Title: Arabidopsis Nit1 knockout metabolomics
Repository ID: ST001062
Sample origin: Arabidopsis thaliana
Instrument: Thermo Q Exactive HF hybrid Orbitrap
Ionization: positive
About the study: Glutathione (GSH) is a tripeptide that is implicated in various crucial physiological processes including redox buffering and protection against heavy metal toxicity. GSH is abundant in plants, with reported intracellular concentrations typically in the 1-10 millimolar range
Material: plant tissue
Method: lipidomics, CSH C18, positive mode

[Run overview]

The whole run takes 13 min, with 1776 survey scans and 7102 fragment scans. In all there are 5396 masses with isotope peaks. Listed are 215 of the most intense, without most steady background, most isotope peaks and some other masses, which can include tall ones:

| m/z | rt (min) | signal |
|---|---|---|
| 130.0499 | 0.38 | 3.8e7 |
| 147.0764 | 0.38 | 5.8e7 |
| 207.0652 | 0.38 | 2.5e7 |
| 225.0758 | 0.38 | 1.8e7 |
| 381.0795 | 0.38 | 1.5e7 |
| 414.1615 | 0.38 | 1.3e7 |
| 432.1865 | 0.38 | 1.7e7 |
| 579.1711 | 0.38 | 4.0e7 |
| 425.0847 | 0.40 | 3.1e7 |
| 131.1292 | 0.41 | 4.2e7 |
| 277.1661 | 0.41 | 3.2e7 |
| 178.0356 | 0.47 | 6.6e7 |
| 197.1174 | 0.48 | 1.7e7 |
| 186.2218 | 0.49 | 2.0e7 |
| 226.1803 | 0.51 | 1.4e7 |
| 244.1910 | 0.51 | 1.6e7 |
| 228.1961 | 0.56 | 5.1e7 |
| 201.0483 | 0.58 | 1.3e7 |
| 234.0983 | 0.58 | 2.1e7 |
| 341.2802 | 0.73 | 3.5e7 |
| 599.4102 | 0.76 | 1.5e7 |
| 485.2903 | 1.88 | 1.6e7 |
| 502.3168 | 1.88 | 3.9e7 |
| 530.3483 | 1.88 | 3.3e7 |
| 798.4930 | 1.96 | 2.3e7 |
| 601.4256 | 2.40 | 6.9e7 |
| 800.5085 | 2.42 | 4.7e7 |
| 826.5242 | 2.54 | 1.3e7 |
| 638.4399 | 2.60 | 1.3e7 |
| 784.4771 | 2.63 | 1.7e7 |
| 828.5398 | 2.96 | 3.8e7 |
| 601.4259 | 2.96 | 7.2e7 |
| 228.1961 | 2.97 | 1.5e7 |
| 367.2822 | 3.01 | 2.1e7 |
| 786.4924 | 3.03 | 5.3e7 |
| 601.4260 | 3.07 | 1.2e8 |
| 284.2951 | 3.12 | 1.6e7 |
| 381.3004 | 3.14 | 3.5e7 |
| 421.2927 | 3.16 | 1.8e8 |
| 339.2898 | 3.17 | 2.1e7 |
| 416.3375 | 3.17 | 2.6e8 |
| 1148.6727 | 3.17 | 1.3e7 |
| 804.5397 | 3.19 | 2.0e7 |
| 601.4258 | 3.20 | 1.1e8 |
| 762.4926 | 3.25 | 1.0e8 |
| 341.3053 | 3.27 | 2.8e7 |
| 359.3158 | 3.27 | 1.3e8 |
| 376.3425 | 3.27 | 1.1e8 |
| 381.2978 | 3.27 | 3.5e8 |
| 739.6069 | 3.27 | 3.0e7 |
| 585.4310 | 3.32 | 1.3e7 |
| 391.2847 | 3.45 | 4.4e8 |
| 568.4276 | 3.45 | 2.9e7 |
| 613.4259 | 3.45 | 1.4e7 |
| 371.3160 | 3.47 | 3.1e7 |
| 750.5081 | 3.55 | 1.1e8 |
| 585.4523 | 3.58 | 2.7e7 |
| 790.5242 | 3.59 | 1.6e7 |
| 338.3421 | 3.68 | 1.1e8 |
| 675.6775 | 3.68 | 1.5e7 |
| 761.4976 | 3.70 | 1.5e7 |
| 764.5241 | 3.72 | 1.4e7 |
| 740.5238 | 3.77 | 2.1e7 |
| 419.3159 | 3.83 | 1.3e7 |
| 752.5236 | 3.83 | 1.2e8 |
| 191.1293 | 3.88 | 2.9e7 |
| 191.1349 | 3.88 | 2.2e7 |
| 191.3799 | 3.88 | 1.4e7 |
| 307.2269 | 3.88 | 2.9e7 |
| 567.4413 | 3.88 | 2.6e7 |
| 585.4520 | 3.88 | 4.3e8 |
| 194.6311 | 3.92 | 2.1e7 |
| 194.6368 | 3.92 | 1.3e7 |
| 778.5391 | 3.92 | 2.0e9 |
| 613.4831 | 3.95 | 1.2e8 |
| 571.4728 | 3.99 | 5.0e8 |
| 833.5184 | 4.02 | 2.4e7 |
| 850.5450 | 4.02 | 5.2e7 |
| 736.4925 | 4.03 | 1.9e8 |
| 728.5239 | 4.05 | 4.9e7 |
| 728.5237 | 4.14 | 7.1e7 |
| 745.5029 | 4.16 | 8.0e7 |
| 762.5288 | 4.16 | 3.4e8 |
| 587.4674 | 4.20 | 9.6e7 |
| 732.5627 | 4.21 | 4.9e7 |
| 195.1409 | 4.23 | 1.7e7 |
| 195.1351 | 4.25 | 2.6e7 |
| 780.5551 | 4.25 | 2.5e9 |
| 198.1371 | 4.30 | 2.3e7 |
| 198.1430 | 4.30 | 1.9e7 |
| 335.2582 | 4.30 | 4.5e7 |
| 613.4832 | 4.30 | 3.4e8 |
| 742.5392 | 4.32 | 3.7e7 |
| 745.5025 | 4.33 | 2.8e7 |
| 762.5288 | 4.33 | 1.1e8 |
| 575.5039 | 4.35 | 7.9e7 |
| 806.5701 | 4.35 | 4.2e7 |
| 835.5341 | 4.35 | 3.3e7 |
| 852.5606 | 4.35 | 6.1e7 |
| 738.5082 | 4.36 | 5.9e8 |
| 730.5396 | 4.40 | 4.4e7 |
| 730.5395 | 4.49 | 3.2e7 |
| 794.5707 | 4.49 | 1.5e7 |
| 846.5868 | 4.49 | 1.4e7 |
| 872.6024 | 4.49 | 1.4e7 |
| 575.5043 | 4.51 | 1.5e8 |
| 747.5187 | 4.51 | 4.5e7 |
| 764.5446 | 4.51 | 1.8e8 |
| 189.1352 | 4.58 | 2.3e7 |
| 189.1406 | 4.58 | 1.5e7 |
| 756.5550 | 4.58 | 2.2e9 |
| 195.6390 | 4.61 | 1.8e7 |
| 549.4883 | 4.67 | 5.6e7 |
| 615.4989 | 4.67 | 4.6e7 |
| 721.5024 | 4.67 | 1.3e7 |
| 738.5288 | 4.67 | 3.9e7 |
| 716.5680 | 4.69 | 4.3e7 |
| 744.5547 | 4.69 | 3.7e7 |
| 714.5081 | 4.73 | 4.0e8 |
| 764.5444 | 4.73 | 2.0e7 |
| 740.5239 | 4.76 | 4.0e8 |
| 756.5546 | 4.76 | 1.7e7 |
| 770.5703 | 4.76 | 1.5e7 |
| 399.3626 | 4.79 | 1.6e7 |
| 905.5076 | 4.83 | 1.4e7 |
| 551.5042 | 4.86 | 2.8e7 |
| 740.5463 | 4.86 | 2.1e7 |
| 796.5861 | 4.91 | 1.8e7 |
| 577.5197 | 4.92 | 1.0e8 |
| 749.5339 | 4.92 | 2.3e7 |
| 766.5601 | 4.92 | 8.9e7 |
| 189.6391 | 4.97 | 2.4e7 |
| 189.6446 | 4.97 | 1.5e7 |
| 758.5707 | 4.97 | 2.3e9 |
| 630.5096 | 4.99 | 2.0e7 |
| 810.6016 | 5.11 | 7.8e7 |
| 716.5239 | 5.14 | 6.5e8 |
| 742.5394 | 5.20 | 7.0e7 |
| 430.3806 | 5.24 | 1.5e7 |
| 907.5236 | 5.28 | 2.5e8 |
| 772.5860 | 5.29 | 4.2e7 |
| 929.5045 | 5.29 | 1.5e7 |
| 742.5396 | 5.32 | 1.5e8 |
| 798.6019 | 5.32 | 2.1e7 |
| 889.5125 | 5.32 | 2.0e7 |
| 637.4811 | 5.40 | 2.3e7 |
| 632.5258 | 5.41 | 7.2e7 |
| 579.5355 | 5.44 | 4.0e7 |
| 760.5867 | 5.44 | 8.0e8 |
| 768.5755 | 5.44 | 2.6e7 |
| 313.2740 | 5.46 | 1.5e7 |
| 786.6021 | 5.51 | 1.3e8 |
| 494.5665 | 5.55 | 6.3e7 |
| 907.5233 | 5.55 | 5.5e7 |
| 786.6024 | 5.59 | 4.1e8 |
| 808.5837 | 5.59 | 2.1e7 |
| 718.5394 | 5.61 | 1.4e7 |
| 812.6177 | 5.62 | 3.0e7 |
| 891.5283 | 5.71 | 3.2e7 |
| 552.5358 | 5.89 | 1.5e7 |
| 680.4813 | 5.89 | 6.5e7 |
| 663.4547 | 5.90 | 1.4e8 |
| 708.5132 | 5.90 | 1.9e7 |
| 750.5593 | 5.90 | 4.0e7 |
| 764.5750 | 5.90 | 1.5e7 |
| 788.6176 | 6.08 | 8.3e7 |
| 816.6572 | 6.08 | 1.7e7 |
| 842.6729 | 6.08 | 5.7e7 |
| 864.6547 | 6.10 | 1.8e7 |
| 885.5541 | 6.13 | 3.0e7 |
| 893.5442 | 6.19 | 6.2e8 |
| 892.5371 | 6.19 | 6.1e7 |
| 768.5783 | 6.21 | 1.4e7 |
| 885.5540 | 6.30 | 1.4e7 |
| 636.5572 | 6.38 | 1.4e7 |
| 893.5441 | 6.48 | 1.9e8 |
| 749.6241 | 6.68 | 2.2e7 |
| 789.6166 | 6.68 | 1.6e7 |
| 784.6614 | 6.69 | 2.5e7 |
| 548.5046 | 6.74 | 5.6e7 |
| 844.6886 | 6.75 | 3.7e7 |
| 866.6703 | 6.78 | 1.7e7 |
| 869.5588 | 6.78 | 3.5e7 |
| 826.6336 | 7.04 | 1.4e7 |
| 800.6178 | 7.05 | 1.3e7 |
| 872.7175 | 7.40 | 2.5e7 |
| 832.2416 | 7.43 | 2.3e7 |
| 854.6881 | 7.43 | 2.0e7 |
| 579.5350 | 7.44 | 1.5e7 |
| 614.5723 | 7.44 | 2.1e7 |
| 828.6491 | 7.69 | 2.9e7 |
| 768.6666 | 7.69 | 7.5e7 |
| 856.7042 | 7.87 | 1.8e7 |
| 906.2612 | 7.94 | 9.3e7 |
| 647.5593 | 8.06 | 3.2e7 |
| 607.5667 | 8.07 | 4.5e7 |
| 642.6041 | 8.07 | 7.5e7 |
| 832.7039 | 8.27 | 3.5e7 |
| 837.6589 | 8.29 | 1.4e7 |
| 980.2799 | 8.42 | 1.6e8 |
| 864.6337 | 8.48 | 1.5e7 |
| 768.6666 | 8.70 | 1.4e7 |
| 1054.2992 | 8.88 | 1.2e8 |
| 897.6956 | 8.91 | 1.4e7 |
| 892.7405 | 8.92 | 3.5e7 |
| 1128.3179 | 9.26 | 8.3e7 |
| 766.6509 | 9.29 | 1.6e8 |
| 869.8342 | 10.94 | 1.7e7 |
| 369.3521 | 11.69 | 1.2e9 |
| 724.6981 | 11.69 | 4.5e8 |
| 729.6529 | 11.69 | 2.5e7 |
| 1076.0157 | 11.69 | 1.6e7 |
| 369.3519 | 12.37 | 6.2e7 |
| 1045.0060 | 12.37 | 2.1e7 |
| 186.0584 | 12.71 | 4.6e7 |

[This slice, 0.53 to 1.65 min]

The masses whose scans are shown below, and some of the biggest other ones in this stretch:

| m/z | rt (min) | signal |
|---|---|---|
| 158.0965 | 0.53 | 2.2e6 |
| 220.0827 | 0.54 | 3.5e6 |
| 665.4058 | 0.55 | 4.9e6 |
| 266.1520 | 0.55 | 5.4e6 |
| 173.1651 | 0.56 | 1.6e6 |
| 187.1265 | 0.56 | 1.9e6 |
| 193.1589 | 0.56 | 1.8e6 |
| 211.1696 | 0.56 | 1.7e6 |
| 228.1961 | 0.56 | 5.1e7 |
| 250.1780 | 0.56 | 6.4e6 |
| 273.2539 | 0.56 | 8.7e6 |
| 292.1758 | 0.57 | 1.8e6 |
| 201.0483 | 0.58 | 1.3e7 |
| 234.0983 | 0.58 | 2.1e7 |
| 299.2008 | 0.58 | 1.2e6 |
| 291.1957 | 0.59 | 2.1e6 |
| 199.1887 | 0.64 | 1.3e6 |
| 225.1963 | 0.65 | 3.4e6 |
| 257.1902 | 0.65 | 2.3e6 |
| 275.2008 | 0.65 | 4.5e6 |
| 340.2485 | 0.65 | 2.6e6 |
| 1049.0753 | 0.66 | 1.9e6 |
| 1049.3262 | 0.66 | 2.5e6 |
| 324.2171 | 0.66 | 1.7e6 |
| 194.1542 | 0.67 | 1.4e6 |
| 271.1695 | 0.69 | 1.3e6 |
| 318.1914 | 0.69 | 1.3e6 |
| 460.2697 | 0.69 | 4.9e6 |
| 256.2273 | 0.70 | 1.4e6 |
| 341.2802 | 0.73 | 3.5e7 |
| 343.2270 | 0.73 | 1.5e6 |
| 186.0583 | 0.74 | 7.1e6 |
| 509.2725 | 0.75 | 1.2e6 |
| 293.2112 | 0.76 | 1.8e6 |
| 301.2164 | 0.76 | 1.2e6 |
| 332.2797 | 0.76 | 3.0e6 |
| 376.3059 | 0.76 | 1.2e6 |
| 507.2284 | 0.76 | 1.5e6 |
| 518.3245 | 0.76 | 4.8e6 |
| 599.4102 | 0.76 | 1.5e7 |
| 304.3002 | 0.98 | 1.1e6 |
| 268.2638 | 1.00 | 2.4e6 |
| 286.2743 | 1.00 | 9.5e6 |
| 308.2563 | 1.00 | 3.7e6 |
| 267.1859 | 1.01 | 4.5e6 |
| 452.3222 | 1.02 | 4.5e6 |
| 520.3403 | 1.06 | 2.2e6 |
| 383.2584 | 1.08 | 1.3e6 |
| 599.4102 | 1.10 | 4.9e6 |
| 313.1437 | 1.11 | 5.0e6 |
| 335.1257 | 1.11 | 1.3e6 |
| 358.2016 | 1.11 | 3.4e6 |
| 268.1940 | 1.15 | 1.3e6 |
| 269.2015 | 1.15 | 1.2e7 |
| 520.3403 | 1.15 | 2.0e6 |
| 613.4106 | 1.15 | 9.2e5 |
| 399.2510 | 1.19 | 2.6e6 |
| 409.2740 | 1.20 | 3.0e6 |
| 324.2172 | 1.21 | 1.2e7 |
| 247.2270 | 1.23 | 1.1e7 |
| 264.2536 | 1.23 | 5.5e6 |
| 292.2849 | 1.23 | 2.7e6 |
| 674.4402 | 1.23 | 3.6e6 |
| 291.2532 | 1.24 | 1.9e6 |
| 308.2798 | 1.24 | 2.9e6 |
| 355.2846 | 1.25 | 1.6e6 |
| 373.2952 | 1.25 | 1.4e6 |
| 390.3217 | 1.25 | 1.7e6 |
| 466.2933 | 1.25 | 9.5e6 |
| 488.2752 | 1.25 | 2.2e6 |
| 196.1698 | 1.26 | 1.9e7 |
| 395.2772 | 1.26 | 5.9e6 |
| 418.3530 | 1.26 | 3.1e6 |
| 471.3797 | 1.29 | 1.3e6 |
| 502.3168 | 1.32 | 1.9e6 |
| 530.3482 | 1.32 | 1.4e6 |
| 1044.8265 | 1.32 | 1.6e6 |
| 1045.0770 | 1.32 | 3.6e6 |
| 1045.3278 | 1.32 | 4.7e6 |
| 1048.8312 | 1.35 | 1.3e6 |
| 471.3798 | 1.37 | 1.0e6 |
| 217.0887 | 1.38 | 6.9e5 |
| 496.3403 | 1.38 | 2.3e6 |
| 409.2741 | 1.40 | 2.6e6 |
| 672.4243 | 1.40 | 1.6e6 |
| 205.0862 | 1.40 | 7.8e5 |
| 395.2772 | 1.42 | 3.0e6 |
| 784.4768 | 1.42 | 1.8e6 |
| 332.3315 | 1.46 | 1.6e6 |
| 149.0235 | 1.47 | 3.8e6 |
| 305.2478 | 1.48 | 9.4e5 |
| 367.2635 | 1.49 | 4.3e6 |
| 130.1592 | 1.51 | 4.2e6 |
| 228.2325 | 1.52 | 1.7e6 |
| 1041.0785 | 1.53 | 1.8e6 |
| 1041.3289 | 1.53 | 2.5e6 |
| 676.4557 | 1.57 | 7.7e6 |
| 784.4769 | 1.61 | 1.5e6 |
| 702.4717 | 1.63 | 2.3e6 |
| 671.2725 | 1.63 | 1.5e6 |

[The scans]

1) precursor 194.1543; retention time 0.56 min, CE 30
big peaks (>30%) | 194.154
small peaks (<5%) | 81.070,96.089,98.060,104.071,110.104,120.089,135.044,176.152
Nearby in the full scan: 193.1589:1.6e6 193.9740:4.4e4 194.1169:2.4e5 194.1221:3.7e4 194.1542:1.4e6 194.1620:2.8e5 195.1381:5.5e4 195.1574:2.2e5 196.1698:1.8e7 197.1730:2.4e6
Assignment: The ion is C12H20NO+. This ion alone may not settle the call.

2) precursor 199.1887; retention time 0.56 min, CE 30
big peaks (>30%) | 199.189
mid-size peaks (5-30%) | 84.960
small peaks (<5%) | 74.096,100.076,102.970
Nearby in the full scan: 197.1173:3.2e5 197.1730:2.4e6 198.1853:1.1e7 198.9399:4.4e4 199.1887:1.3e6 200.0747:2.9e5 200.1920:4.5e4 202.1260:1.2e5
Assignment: Best ion formula, uncertain: C12H24NO+. What was isolated is the M+1 isotope of that ion.

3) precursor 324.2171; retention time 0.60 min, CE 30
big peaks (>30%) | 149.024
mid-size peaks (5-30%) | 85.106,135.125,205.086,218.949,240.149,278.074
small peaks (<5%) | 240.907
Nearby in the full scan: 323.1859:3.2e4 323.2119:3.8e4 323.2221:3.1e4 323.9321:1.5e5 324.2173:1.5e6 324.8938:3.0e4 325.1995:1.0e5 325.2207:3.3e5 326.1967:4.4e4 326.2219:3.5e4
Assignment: Best ion formula, uncertain: C18H30NO4+.
Fragment ions:
  149.024 C8H5O3+

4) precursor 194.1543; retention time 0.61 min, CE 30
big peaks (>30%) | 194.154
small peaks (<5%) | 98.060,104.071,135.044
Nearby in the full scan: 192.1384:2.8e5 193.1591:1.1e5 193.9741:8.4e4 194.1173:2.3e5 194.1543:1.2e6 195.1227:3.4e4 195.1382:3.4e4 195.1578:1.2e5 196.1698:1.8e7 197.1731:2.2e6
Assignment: The ion is C12H20NO+. This ion alone may not settle the call.

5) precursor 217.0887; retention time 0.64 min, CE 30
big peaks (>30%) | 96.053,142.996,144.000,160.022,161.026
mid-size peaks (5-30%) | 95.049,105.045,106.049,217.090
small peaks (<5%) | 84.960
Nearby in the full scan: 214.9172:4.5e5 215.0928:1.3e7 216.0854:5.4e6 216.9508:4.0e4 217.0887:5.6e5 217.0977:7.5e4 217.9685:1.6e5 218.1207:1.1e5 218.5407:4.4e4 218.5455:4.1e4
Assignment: Precursor loses C4H8 to 161.026. Low-mass fragments fit 95.049 C6H7O+.

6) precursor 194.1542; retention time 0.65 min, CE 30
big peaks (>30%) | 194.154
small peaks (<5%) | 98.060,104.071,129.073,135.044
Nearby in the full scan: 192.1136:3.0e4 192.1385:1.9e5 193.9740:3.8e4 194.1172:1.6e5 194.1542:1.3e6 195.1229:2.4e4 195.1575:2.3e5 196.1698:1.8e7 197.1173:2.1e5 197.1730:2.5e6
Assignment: Best ion formula, uncertain: C12H20NO+. This ion alone may not settle the call.

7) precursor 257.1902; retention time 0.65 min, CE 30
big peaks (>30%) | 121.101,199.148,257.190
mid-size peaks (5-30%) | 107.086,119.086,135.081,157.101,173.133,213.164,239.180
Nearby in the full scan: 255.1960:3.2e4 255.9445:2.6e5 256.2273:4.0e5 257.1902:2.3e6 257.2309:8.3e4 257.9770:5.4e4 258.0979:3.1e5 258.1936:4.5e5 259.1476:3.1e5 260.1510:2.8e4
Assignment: The ion is C18H25O+. Likely class: Prenol lipids.
Fragment ions:
  107.086 C8H11+
  119.086 C9H11+
  121.101 C9H13+
  135.081 C9H11O+
  157.101 C12H13+
  173.133 C13H17+ loss of C5H8O
  199.148 C15H19+ loss of C3H6O
  213.164 C16H21+ loss of C2H4O
  239.180 C18H23+ loss of H2O
  257.190 C18H25O+ precursor

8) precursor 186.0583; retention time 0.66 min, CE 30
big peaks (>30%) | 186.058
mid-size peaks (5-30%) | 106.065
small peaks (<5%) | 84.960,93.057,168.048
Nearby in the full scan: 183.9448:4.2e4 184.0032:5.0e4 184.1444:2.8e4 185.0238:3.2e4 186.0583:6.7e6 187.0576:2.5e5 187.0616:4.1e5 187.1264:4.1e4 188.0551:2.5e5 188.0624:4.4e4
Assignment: Best ion formula, uncertain: C8H12NO2S+.
Fragment ions:
  93.057 C6H7N+•
  106.065 C7H8N+ loss of CH4O2S
  168.048 C8H10NOS+ loss of H2O
  186.058 C8H12NO2S+ precursor

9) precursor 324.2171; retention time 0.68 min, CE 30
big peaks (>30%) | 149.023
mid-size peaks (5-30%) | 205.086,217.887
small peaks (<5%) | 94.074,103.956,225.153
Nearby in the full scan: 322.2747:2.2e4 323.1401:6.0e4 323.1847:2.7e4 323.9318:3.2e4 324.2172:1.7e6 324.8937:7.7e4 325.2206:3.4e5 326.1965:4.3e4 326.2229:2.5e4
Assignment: Best ion formula, uncertain: C18H30NO4+. Likely class: Benzene and substituted derivatives.
Fragment ions:
  149.023 C8H5O3+

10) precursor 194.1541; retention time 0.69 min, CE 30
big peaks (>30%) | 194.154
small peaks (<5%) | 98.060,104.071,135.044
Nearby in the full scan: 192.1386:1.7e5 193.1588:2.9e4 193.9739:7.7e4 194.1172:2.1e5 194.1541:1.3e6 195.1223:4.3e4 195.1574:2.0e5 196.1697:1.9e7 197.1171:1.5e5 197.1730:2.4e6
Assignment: Best ion formula, uncertain: C12H20NO+. This ion alone may not settle the call.

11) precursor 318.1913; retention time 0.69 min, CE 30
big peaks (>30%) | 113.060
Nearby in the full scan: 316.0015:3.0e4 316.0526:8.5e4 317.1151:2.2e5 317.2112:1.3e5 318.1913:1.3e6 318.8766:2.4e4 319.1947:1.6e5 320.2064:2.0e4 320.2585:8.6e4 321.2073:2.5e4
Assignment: Best ion formula, uncertain: C15H28NO6+.
Fragment ions:
  113.060 C6H9O2+

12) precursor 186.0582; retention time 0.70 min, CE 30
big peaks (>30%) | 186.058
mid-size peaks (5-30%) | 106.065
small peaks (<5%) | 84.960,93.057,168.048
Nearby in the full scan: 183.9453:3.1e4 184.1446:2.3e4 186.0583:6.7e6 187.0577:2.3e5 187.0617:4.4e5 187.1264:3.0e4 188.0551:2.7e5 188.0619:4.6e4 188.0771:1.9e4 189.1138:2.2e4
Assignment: Best ion formula, uncertain: C8H12NO2S+.
Fragment ions:
  93.057 C6H7N+•
  106.065 C7H8N+ loss of CH4O2S
  168.048 C8H10NOS+ loss of H2O
  186.058 C8H12NO2S+ precursor

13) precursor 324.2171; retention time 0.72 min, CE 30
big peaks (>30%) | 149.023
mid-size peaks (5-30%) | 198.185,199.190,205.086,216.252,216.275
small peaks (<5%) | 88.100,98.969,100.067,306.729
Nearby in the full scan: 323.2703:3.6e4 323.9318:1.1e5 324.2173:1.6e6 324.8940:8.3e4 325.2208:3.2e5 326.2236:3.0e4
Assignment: Best ion formula, uncertain: C18H30NO4+. Likely class: Benzene and substituted derivatives.
Fragment ions:
  149.023 C8H5O3+
  198.185 C12H24NO+

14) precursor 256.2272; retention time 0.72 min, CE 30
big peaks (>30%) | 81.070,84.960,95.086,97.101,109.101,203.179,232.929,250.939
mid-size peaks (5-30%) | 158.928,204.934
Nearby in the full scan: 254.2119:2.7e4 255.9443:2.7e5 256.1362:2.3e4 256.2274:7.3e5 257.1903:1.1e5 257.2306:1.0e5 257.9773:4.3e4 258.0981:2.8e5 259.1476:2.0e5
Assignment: Likely formula C15H26O2 ([M+NH4]+, ion C15H30NO2+).

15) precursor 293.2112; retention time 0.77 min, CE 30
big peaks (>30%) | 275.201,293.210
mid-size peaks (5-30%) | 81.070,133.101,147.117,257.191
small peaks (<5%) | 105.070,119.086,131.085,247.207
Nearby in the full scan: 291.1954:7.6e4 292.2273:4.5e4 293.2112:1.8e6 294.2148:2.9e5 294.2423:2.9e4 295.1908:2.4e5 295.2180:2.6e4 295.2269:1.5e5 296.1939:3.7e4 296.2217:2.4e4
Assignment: Likely formula C18H28O3 ([M+H]+, ion C18H29O3+).
Chance of each structure for C18H28O3 [M+H]+:
  10-OPDA, CCC=CCC1C=CC(=O)C1CCCCCCCC(=O)O 0.11
  8-[3-oxo-2-[(E)-pent-2-enyl]cyclopenten-1-yl]octanoic acid, CCC=CCC1=C(CCCCCCCC(=O)O)CCC1=O 0.11
  something else 0.78
Fragment ions:
  81.070 C6H9+
  105.070 C8H9+
  131.085 C10H11+
  133.101 C10H13+
  147.117 C11H15+
  257.191 C18H25O+ loss of 2 H2O
  275.201 C18H27O2+ loss of H2O
  293.210 C18H29O3+ precursor

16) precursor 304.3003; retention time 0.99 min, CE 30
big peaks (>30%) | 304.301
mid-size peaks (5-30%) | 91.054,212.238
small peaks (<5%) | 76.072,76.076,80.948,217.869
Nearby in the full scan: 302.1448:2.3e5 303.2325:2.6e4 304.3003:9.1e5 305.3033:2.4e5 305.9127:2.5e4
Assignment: [M]+ of C21H38N: Benzododecinium, CCCCCCCCCCCC[N+](C)(C)Cc1ccccc1, or an isomer much like it. Likely class: Benzene and substituted derivatives.
Fragment ions:
  91.054 C7H7+
  212.238 C14H30N+ loss of C7H8
  304.301 C21H38N+ precursor

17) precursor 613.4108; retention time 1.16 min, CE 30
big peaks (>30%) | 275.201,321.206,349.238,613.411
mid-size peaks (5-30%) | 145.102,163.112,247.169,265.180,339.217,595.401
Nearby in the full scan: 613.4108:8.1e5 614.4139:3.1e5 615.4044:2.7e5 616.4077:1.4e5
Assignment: The ion is C37H57O7+.
Fragment ions:
  145.102 C11H13+
  163.112 C11H15O+
  247.169 C16H23O2+
  265.180 C16H25O3+
  275.201 C18H27O2+
  321.206 C19H29O4+
  339.217 C19H31O5+
  349.238 C21H33O4+
  595.401 C37H55O6+ loss of H2O
  613.411 C37H57O7+ precursor

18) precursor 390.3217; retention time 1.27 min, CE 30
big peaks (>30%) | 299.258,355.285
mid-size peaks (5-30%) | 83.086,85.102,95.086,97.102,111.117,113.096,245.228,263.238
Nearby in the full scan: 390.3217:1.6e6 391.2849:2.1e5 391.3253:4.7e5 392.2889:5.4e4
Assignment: Likely the lipid MG 18:1;O (C21H40O5, [M+NH4]+).
Fragment ions:
  83.086 C6H11+
  85.102 C6H13+
  95.086 C7H11+
  97.102 C7H13+
  111.117 C8H15+
  113.096 C7H13O+
  263.238 C18H31O+
  299.258 C18H35O3+ loss of C3H9NO2
  355.285 C21H39O4+ loss of H2O + NH3

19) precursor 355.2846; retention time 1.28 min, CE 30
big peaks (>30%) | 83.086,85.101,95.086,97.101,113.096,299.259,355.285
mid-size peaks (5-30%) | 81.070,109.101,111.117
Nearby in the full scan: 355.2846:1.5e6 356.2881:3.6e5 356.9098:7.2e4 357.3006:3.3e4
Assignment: Appears at about the same time as scan 18, and together they fit one molecule, C21H40O5, as [M+NH4]+ there and [M+H-H2O]+ here. So this ion is probably C21H39O4+.
Fragment ions:
  81.070 C6H9+
  83.086 C6H11+
  85.101 C6H13+
  95.086 C7H11+
  97.101 C7H13+
  109.101 C8H13+
  111.117 C8H15+
  113.096 C7H13O+
  299.259 C18H35O3+ loss of C3H4O
  355.285 C21H39O4+ precursor

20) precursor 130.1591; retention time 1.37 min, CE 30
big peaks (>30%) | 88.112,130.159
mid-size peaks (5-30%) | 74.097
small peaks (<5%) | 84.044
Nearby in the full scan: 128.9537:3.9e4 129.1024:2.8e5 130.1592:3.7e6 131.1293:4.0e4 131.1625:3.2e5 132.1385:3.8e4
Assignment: The ion is C8H20N+.
Fragment ions:
  74.097 C4H12N+ loss of C4H8
  88.112 C5H14N+ loss of C3H6
  130.159 C8H20N+ precursor

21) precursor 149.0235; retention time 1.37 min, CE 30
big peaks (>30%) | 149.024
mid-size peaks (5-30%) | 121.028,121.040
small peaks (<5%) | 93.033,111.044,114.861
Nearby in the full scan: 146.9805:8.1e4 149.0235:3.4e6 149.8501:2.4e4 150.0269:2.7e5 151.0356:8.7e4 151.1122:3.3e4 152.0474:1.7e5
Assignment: The ion is C8H5O3+.
Fragment ions:
  93.033 C6H5O+ loss of C2O2
  121.028 C7H5O2+ loss of CO
  149.024 C8H5O3+ precursor

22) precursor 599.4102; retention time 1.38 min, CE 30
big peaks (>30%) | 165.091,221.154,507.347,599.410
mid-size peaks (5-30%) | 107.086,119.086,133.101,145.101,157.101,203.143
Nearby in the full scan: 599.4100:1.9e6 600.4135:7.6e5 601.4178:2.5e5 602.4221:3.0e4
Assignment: The ion is C40H55O4+. Likely class: Prenol lipids.
Fragment ions:
  107.086 C8H11+
  119.086 C9H11+
  133.101 C10H13+
  145.101 C11H13+
  157.101 C12H13+
  165.091 C10H13O2+
  203.143 C14H19O+
  221.154 C14H21O2+
  507.347 C33H47O4+ loss of C7H8
  599.410 C40H55O4+ precursor

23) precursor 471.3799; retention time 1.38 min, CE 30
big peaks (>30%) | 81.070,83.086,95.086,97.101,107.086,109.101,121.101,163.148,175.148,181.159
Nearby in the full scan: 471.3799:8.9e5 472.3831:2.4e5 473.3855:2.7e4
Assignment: The ion is best explained as C26H51N2O5+.
Fragment ions:
  81.070 C6H9+
  83.086 C6H11+
  95.086 C7H11+
  97.101 C7H13+
  107.086 C8H11+
  109.101 C8H13+
  121.101 C9H13+
  163.148 C12H19+
  175.148 C13H19+
  181.159 C12H21O+

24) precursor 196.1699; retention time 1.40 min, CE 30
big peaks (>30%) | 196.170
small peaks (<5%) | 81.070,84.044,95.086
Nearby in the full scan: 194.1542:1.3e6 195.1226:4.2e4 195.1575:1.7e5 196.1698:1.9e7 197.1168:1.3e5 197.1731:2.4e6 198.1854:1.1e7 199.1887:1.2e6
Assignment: The ion is C12H22NO+.
Fragment ions:
  81.070 C6H9+
  84.044 C4H6NO+
  95.086 C7H11+
  196.170 C12H22NO+ precursor

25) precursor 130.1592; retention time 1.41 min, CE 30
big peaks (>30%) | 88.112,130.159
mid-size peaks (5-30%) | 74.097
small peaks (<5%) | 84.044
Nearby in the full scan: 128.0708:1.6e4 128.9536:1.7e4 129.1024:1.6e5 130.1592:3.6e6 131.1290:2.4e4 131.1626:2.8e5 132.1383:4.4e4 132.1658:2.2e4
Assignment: The ion is C8H20N+. Likely class: Organonitrogen compounds.
Fragment ions:
  74.097 C4H12N+ loss of C4H8
  88.112 C5H14N+ loss of C3H6
  130.159 C8H20N+ precursor

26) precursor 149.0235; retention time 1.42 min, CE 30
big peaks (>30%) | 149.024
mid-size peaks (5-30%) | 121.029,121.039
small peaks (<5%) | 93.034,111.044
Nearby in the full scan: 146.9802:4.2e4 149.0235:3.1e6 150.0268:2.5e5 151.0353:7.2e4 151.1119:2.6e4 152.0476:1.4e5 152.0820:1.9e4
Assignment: The ion is C8H5O3+.
Fragment ions:
  93.034 C6H5O+ loss of C2O2
  121.029 C7H5O2+ loss of CO
  149.024 C8H5O3+ precursor

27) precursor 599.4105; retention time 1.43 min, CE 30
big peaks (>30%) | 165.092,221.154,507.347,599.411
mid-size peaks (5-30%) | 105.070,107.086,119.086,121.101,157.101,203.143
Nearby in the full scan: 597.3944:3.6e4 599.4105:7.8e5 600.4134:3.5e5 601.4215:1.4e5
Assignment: The ion is C40H55O4+.
Fragment ions:
  105.070 C8H9+
  107.086 C8H11+
  119.086 C9H11+
  121.101 C9H13+
  157.101 C12H13+
  165.092 C10H13O2+
  203.143 C14H19O+
  221.154 C14H21O2+
  507.347 C33H47O4+ loss of C7H8
  599.411 C40H55O4+ precursor

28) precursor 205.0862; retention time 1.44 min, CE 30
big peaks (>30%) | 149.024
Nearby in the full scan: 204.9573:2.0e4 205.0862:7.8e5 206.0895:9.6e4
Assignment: The ion is C12H13O3+.
Fragment ions:
  149.024 C8H5O3+ loss of C4H8

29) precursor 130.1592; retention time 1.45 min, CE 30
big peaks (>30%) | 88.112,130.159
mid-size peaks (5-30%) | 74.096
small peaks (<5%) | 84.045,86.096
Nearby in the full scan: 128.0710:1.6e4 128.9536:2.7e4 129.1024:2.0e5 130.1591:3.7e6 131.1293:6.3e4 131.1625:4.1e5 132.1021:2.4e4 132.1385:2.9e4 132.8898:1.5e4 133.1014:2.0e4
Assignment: The ion is C8H20N+. Likely class: Organonitrogen compounds.
Fragment ions:
  74.096 C4H12N+ loss of C4H8
  88.112 C5H14N+ loss of C3H6
  130.159 C8H20N+ precursor

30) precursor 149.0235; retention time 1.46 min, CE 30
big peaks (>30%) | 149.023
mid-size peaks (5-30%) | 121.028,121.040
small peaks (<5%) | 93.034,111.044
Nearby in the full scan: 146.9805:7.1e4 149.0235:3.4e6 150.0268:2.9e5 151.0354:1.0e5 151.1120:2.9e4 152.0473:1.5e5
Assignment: The ion is C8H5O3+.
Fragment ions:
  93.034 C6H5O+ loss of C2O2
  121.028 C7H5O2+ loss of CO
  149.023 C8H5O3+ precursor

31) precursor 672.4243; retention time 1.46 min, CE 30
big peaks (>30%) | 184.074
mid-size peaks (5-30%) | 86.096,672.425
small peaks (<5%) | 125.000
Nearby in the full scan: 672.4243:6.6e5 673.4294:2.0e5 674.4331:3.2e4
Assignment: The ion is C35H63NO9P+. Likely class: Glycerophospholipids.
Fragment ions:
  86.096 C5H12N+
  125.000 C2H6O4P+
  184.074 C5H15NO4P+
  672.425 C35H63NO9P+ precursor

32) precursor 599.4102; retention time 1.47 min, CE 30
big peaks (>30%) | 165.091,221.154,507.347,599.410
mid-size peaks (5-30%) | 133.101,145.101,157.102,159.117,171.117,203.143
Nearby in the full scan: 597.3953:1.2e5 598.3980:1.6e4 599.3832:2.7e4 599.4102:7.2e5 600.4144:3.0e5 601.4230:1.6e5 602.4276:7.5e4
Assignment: The ion is C40H55O4+.
Fragment ions:
  133.101 C10H13+
  145.101 C11H13+
  157.102 C12H13+
  159.117 C12H15+
  165.091 C10H13O2+
  171.117 C13H15+
  203.143 C14H19O+
  221.154 C14H21O2+
  507.347 C33H47O4+ loss of C7H8
  599.410 C40H55O4+ precursor

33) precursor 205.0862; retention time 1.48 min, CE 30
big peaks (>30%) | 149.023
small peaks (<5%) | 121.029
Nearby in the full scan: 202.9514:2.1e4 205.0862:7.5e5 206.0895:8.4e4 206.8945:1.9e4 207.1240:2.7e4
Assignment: The ion is C12H13O3+. May be an in-source fragment.
Fragment ions:
  149.023 C8H5O3+ loss of C4H8

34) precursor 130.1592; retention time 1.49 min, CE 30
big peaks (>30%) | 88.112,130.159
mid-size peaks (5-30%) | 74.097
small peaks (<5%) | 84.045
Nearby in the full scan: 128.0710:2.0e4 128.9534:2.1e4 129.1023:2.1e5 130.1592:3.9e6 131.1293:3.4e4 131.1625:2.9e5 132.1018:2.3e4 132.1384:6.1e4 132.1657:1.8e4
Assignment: The ion is C8H20N+. Likely class: Organonitrogen compounds.
Fragment ions:
  74.097 C4H12N+ loss of C4H8
  88.112 C5H14N+ loss of C3H6
  130.159 C8H20N+ precursor

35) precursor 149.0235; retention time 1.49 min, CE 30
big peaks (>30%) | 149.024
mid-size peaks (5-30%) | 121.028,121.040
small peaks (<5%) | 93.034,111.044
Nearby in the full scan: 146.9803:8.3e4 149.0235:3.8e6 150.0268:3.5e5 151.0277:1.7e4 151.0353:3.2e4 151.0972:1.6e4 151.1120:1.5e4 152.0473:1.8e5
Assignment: The ion is C8H5O3+.
Fragment ions:
  93.034 C6H5O+ loss of C2O2
  121.028 C7H5O2+ loss of CO
  149.024 C8H5O3+ precursor

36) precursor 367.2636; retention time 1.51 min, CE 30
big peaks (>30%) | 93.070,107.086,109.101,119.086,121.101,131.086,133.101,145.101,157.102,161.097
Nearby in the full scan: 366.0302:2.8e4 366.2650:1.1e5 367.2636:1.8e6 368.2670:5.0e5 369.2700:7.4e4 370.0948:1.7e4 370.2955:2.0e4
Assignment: The ion is C25H35O2+. Likely class: Prenol lipids.
Chance of each structure:
  CC(C=O)=CC=CC=C(C)C=CC=C(C)C=CC1C(C)=CC(O)CC1(C)C as [M+H]+ 0.19
  CC(C=O)=CC=CC=C(C)C=CC=C(C)C=CC1(O)C(C)(C)CCCC1(C)O as [M+H-H2O]+ 0.08
  something else 0.73
Fragment ions:
  93.070 C7H9+
  107.086 C8H11+
  109.101 C8H13+
  119.086 C9H11+
  121.101 C9H13+
  131.086 C10H11+
  133.101 C10H13+
  145.101 C11H13+
  157.102 C12H13+
  161.097 C11H13O+

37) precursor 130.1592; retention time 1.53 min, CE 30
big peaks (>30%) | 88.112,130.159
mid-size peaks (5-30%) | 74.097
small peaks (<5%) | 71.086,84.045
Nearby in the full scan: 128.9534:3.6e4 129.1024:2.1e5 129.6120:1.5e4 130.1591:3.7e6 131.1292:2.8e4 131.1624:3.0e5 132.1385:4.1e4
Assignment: The ion is C8H20N+. Likely class: Organonitrogen compounds.
Fragment ions:
  74.097 C4H12N+ loss of C4H8
  88.112 C5H14N+ loss of C3H6
  130.159 C8H20N+ precursor

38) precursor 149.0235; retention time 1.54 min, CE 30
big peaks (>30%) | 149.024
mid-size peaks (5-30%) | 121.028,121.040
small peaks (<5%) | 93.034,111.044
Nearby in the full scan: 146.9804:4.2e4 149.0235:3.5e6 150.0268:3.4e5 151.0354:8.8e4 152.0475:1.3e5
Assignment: The ion is C8H5O3+.
Fragment ions:
  93.034 C6H5O+ loss of C2O2
  121.028 C7H5O2+ loss of CO
  149.024 C8H5O3+ precursor

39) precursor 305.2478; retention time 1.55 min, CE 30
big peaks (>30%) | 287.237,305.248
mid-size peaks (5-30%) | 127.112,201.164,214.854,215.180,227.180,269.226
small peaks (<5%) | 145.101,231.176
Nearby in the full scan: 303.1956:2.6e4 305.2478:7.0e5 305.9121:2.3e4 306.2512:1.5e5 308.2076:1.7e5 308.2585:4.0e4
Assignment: Likely formula C20H32O2 ([M+H]+, ion C20H33O2+).
Fragment ions:
  127.112 C8H15O+
  145.101 C11H13+
  201.164 C15H21+
  215.180 C16H23+ loss of C4H10O2
  227.180 C17H23+
  231.176 C16H23O+ loss of C4H10O
  269.226 C20H29+ loss of 2 H2O
  287.237 C20H31O+ loss of H2O
  305.248 C20H33O2+ precursor

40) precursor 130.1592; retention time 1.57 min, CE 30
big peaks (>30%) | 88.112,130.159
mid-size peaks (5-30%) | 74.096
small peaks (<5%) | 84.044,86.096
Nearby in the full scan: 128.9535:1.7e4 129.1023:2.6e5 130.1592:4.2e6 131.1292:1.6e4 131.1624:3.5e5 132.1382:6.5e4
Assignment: The ion is C8H20N+. Likely class: Organonitrogen compounds.
Fragment ions:
  74.096 C4H12N+ loss of C4H8
  88.112 C5H14N+ loss of C3H6
  130.159 C8H20N+ precursor

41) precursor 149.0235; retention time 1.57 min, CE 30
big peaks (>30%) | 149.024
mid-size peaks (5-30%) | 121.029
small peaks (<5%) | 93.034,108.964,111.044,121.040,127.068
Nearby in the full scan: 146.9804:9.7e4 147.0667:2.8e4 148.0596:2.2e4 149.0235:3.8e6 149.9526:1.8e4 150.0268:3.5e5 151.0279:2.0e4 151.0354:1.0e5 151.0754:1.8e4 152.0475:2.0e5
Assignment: The ion is C8H5O3+.
Fragment ions:
  93.034 C6H5O+ loss of C2O2
  121.029 C7H5O2+ loss of CO
  149.024 C8H5O3+ precursor

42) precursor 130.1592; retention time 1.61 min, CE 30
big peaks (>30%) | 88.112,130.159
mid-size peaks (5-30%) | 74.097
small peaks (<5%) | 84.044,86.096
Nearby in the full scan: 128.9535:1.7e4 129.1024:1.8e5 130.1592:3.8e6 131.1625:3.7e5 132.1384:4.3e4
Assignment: The ion is C8H20N+. Likely class: Organonitrogen compounds.
Fragment ions:
  74.097 C4H12N+ loss of C4H8
  88.112 C5H14N+ loss of C3H6
  130.159 C8H20N+ precursor

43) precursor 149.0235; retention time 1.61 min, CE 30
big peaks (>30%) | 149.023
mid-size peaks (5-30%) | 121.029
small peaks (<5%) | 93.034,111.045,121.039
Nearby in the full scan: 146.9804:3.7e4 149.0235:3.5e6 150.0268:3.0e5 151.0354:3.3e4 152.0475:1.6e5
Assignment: The ion is C8H5O3+.
Fragment ions:
  93.034 C6H5O+ loss of C2O2
  121.029 C7H5O2+ loss of CO
  149.023 C8H5O3+ precursor

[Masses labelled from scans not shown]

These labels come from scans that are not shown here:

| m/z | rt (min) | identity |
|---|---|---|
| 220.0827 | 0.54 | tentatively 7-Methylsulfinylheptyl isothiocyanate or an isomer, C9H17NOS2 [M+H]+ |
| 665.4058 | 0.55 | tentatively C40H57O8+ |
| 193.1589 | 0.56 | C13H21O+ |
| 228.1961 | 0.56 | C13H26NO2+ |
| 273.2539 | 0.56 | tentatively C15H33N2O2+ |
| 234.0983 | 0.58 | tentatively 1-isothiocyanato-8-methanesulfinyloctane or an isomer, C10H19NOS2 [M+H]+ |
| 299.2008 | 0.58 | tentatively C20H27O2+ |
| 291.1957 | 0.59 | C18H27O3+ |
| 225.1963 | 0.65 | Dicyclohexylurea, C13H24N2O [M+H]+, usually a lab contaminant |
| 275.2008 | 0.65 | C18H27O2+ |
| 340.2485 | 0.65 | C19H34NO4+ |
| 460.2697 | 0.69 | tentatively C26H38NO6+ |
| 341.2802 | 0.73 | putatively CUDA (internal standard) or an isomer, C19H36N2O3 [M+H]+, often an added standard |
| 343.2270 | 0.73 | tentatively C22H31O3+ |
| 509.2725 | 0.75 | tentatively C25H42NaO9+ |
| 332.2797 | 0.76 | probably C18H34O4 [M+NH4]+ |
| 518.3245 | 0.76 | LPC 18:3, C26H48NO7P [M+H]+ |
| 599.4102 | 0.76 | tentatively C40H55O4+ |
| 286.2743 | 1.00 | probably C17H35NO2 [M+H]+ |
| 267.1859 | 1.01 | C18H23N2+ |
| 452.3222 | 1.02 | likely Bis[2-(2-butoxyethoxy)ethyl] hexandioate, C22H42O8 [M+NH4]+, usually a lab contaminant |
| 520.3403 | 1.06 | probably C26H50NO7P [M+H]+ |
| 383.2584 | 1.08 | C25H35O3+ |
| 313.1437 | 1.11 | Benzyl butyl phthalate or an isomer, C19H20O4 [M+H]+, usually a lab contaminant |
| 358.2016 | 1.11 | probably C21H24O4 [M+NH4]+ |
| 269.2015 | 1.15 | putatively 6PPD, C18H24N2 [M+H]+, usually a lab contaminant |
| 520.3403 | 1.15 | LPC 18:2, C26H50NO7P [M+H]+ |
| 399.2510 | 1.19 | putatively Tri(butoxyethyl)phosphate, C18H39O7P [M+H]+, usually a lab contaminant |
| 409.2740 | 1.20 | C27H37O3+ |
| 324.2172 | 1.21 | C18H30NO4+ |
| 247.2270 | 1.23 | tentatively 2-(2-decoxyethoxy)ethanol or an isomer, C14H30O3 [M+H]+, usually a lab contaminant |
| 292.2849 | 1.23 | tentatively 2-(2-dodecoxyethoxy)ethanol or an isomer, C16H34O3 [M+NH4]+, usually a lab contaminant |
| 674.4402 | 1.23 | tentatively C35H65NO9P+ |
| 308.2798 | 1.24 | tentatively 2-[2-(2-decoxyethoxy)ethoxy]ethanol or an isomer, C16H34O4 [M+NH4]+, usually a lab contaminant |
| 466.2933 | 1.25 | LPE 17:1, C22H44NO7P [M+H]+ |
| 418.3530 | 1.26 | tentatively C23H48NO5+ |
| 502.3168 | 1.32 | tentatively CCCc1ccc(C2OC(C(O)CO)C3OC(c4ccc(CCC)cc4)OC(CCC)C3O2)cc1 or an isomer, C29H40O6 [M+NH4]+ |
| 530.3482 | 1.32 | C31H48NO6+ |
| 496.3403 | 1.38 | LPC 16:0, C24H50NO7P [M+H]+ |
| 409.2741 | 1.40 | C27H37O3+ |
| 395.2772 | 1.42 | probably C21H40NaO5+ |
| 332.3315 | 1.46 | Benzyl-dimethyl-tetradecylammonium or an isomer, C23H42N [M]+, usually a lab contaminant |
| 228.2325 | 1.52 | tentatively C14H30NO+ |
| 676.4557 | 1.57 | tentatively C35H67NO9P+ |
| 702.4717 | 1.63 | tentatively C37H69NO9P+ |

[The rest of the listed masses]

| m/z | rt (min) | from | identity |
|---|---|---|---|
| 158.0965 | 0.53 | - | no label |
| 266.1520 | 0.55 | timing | probably [M+K]+ of the molecule that gives 228.1961 (C13H25NO2) |
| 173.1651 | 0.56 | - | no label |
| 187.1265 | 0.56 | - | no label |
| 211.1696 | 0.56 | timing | probably [M+H-NH3]+ of the molecule that gives 228.1961 (C13H25NO2) |
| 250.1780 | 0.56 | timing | probably [M+Na]+ of the molecule that gives 228.1961 (C13H25NO2) |
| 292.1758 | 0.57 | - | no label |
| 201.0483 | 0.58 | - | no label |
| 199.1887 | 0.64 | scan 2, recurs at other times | perhaps an isotope peak of C12H24NO+ (perhaps background, or a peak's tail) |
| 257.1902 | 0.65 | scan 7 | C18H25O+ |
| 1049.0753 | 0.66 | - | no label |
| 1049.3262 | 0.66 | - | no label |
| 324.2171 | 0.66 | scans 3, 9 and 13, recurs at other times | tentatively C18H30NO4+ (perhaps background, or a peak's tail) |
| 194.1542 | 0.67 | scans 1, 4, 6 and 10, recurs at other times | probably C12H20NO+ (perhaps background, or a peak's tail) |
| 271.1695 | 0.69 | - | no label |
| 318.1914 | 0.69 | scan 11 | tentatively C15H28NO6+ |
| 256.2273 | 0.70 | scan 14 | probably C15H26O2 [M+NH4]+ |
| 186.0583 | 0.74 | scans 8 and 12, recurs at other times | tentatively C8H12NO2S+ (perhaps background, or a peak's tail) |
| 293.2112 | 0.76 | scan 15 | probably C18H28O3 [M+H]+ |
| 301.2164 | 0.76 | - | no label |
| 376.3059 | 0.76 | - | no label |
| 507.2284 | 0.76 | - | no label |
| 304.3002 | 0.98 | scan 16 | Benzododecinium or an isomer, C21H38N [M]+, usually a lab contaminant |
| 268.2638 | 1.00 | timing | probably [M+H-H2O]+ of the molecule that gives 286.2743 (C17H35NO2) |
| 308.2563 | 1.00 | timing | probably [M+Na]+ of the molecule that gives 286.2743 (C17H35NO2) |
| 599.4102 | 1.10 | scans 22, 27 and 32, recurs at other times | C40H55O4+ (perhaps background, or a peak's tail) |
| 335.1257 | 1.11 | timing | probably [M+Na]+ of the molecule that gives 313.1437 (Benzyl butyl phthalate or an isomer), usually a lab contaminant |
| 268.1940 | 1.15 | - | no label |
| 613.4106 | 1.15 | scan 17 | C37H57O7+ |
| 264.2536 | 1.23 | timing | probably [M+NH4]+ of the molecule that gives 247.2270 (tentatively 2-(2-decoxyethoxy)ethanol or an isomer), usually a lab contaminant |
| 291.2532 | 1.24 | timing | probably [M+H]+ of the molecule that gives 308.2798 (tentatively 2-[2-(2-decoxyethoxy)ethoxy]ethanol or an isomer), usually a lab contaminant |
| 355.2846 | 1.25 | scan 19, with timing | probably [M+H-H2O]+ of the molecule that gives 390.3217 (likely MG 18:1;O) |
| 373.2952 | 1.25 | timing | probably [M+H]+ of the molecule that gives 390.3217 (likely MG 18:1;O) |
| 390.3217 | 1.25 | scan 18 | likely MG 18:1;O, C21H40O5 [M+NH4]+ |
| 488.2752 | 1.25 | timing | probably [M+Na]+ of the molecule that gives 466.2933 (LPE 17:1) |
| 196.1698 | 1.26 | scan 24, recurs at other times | C12H22NO+ (perhaps background, or a peak's tail) |
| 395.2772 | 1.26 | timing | probably [M+Na]+ of the molecule that gives 390.3217 (likely MG 18:1;O) |
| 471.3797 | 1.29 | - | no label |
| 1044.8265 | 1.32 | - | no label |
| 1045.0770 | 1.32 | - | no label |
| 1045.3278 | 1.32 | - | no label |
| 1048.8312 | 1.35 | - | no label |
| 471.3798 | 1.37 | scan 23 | C26H51N2O5+ |
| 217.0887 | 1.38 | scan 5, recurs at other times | no label (perhaps background, or a peak's tail) |
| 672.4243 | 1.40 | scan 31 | C35H63NO9P+ |
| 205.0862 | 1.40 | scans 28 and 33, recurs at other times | C12H13O3+ (perhaps background, or a peak's tail) |
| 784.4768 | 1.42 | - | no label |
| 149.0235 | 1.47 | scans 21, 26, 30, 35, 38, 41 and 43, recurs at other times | C8H5O3+ (perhaps background, or a peak's tail) |
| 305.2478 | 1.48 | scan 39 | probably C20H32O2 [M+H]+ |
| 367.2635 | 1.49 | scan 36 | C25H35O2+ |
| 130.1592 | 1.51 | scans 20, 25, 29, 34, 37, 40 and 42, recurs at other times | C8H20N+ (perhaps background, or a peak's tail) |
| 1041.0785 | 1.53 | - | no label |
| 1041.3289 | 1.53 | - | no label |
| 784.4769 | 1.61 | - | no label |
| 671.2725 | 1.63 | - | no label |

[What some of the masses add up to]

- At 0.56 min, 4 masses probably come from one molecule, C13H25NO2: 228.1961 [M+H]+, 250.1780 [M+Na]+, 266.1520 [M+K]+ and 211.1696 [M+H-NH3]+.
- At 1.00 min, 3 masses probably come from one molecule, C17H35NO2: 286.2743 [M+H]+, 308.2563 [M+Na]+ and 268.2638 [M+H-H2O]+.
- At 1.11 min, 2 masses probably come from one molecule, Benzyl butyl phthalate or an isomer (C19H20O4), usually a lab contaminant: 313.1437 [M+H]+ and 335.1257 [M+Na]+.
- At 1.23 min, 2 masses probably come from one molecule, tentatively 2-(2-decoxyethoxy)ethanol or an isomer (C14H30O3), usually a lab contaminant: 247.2270 [M+H]+ and 264.2536 [M+NH4]+.
- At 1.24 min, 2 masses probably come from one molecule, tentatively 2-[2-(2-decoxyethoxy)ethoxy]ethanol or an isomer (C16H34O4), usually a lab contaminant: 308.2798 [M+NH4]+ and 291.2532 [M+H]+.
- At 1.25 min, 4 masses probably come from one molecule, likely MG 18:1;O (C21H40O5): 390.3217 [M+NH4]+, 373.2952 [M+H]+, 395.2772 [M+Na]+ and 355.2846 [M+H-H2O]+.
- At 1.25 min, 2 masses probably come from one molecule, LPE 17:1 (C22H44NO7P): 466.2933 [M+H]+ and 488.2752 [M+Na]+.